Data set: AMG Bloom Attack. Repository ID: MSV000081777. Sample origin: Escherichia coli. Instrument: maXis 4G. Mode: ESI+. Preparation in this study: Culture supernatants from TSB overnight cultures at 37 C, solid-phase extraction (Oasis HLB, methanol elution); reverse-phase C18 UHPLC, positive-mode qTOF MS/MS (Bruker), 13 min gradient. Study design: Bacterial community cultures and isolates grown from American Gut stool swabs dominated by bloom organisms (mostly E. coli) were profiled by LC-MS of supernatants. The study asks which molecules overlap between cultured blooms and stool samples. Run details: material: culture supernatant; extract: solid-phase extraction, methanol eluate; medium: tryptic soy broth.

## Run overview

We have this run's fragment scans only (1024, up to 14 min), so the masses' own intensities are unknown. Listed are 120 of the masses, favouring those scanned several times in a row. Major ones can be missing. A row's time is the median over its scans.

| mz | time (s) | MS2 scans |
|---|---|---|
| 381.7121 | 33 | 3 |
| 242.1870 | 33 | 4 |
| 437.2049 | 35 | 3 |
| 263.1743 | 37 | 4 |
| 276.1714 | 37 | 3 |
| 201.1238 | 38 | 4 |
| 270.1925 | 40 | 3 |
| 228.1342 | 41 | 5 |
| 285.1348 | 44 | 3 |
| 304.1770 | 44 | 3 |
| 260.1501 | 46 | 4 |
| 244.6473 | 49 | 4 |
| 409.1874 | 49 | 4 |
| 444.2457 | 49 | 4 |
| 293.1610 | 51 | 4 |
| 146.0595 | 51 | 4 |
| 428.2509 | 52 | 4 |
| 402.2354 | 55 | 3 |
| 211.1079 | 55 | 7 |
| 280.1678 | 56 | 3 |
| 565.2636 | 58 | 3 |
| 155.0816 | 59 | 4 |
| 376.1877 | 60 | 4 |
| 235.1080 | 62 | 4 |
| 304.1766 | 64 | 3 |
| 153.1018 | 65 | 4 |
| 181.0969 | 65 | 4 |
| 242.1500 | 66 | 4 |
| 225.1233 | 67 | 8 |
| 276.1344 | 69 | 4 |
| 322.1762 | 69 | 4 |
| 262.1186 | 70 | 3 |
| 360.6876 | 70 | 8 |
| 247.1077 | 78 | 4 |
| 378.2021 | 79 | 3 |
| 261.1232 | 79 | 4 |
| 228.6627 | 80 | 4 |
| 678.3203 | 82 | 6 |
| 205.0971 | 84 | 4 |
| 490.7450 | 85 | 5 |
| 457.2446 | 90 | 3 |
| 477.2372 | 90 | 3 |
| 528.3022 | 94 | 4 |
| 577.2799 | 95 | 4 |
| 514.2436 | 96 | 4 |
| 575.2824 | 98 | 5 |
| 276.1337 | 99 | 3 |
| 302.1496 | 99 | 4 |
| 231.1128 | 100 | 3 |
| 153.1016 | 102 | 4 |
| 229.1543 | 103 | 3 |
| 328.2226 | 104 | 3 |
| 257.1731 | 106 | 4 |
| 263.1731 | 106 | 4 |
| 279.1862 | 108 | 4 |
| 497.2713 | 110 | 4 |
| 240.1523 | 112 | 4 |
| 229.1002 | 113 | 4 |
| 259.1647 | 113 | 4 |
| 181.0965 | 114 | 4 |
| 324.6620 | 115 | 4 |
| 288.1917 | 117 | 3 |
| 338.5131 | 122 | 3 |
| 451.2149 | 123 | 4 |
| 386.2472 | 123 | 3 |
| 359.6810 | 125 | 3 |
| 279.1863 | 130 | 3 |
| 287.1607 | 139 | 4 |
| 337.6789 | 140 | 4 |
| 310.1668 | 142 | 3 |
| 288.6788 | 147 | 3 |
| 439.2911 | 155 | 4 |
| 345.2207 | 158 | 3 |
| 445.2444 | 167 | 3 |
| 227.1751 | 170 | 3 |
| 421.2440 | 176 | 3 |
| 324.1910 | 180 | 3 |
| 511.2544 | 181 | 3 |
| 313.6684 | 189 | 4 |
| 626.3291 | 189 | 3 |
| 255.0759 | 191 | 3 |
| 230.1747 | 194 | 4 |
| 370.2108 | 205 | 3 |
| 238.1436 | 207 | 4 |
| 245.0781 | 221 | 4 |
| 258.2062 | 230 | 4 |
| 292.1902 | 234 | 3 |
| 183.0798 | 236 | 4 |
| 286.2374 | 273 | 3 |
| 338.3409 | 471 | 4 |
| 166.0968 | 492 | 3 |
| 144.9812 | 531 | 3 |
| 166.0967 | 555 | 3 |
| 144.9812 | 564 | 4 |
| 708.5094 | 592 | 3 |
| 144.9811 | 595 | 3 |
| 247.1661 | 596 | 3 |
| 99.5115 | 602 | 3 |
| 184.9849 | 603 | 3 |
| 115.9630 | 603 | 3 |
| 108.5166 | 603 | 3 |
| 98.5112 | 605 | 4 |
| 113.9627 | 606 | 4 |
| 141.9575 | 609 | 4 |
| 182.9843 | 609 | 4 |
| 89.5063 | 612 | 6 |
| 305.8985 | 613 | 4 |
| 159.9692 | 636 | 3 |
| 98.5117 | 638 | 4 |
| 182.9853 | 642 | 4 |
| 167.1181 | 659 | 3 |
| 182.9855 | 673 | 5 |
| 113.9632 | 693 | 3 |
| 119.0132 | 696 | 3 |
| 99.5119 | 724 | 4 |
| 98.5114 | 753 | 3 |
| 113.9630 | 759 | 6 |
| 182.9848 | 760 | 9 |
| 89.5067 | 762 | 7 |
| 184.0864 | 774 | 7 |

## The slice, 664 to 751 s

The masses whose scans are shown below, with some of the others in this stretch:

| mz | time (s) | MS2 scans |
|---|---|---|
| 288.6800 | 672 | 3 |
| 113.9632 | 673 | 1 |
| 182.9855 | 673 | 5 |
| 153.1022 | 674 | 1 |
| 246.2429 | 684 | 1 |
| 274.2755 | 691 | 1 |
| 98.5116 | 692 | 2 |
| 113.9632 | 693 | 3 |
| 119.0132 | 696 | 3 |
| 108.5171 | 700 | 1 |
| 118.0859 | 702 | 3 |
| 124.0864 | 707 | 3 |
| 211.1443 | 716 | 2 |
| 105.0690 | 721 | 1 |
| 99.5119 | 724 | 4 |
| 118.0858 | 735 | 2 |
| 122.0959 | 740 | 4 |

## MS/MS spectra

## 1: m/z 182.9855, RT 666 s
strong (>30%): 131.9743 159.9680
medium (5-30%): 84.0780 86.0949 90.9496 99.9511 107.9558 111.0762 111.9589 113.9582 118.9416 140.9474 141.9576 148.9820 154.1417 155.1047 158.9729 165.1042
Reads as inorganic or metal-containing ion. This scan alone may not settle the call. Estimated probability 0.78.

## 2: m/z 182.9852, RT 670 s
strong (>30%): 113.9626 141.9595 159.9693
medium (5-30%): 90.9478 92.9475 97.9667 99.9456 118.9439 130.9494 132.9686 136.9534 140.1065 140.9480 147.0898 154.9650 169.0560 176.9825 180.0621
Reads as inorganic or metal-containing ion. This scan alone may not settle the call. Estimated probability 0.78.

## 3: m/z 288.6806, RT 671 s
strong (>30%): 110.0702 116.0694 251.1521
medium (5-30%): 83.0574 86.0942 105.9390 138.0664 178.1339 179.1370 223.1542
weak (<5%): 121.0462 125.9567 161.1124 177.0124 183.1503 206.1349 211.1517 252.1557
No formula scored well. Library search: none.

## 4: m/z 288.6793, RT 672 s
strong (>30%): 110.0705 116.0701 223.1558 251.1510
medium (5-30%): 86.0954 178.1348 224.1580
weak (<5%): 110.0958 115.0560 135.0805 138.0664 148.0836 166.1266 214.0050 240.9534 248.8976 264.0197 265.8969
Small ions: 86.0954 C5H12N+. No formula scored well. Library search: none.

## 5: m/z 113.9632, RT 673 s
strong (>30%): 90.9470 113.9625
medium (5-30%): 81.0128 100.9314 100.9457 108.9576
Probably not a sample metabolite as such: iron adduct ion, FeC2H4NO+. This scan alone may not settle the call. Estimated probability 0.95.

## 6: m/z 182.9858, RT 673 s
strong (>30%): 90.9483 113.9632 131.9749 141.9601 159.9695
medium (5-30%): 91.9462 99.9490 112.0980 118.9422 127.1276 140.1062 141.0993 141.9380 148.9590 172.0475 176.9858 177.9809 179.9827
Reads as inorganic or metal-containing ion. Estimated probability 0.80.

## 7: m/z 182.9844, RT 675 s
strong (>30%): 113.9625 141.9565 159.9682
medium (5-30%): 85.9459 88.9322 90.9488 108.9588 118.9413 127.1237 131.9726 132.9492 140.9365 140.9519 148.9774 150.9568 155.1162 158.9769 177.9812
Reads as inorganic or metal-containing ion. This scan alone may not settle the call. Estimated probability 0.78.

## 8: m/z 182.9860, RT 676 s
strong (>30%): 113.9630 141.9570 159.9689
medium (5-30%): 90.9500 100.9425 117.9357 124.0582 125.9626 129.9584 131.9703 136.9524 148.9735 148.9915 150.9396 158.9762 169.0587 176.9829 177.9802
Reads as inorganic or metal-containing ion. This scan alone may not settle the call. Estimated probability 0.78.

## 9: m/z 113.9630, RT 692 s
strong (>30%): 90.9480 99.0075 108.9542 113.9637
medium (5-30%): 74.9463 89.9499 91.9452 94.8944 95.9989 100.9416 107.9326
Reads as inorganic or metal-containing ion. Estimated probability 0.80.

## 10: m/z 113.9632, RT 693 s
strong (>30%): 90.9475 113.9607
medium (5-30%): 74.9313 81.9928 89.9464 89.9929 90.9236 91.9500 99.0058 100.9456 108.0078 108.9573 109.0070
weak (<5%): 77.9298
Reads as inorganic or metal-containing ion. Estimated probability 0.80.

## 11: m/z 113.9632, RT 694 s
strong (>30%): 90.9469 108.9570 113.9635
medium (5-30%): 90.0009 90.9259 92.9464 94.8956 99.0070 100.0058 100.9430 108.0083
Reads as inorganic or metal-containing ion. Estimated probability 0.80.

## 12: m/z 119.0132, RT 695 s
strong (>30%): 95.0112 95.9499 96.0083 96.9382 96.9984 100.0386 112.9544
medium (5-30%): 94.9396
Reads as inorganic or metal-containing ion. This scan alone may not settle the call. Estimated probability 0.74.

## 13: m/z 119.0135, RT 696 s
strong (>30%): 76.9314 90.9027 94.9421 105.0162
Reads as inorganic or metal-containing ion. Estimated probability 0.80.

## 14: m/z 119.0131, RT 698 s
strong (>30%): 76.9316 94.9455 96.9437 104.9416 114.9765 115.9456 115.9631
Reads as inorganic or metal-containing ion. Estimated probability 0.80.

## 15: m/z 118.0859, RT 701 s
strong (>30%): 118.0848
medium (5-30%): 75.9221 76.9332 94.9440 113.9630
Composition C5H12NO2+; not identified further.

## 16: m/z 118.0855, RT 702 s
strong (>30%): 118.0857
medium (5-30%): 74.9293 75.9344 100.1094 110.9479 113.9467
Tentative composition C5H12NO2+. This scan alone may not settle the call.

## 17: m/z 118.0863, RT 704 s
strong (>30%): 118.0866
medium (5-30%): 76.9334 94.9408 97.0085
Composition C5H12NO2+; not identified further. This scan alone may not settle the call.

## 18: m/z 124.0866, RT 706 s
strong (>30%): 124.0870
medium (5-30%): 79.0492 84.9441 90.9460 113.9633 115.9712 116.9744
C6H10N3+; most likely C6H9N3 as [M+H]+. No structure assigned.

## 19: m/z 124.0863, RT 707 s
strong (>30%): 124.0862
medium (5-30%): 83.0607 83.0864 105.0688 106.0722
Composition C6H10N3+; not identified further. This scan alone may not settle the call.

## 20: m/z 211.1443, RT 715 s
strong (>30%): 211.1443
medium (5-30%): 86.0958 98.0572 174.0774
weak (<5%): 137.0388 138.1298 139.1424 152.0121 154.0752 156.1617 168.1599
C11H19N2O2+; most likely C11H18N2O2 as [M+H]+. No structure assigned.

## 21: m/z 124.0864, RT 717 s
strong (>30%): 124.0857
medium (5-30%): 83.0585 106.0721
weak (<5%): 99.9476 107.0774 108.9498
Composition C6H10N3+; not identified further. This scan alone may not settle the call.

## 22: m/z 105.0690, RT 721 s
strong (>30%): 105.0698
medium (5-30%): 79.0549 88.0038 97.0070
Tentative composition C8H9+.

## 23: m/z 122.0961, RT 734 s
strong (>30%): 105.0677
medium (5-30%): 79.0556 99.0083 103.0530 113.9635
Composition C8H12N+; not identified further. This scan alone may not settle the call.

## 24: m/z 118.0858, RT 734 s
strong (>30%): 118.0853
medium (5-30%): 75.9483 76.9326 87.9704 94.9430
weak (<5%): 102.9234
Tentative composition C5H12NO2+.

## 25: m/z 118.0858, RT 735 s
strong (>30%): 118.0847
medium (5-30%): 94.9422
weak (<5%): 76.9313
Tentative composition C5H12NO2+.

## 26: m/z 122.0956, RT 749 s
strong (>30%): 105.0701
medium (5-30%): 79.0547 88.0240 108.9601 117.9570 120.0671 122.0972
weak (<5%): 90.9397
Composition C8H12N+; not identified further. Estimated probability 0.96. Class: Benzene and substituted derivatives. This scan alone may not settle the call.
Peaks:
  122.0972 C8H12N+ (precursor)
  105.0701 C8H9+ (loss of NH3)
  79.0547 C6H7+ (loss of C2H5N)

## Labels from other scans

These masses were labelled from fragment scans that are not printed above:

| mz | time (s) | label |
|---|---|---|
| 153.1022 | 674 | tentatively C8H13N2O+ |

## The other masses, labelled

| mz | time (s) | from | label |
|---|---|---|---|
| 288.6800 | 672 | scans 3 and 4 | unassigned |
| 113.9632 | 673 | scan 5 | probably an iron adduct ion |
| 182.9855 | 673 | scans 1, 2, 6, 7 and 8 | probably an inorganic or metal-containing ion |
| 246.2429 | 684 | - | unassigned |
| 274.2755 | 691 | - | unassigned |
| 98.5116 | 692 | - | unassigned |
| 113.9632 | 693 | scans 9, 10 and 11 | probably an inorganic or metal-containing ion |
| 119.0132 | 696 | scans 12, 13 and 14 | probably an inorganic or metal-containing ion |
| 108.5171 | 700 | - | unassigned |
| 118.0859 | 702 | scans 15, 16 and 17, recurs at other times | probably C5H12NO2+ (perhaps background, or a peak's tail) |
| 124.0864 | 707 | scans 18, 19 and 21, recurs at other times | probably C6H9N3 [M+H]+ (perhaps background, or a peak's tail) |
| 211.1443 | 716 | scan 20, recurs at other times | probably C11H18N2O2 [M+H]+ (perhaps background, or a peak's tail) |
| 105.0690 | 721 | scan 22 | tentatively C8H9+ |
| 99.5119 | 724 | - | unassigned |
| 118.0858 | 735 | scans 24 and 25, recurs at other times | tentatively C5H12NO2+ (perhaps background, or a peak's tail) |
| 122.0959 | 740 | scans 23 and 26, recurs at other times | probably C8H12N+ (perhaps background, or a peak's tail) |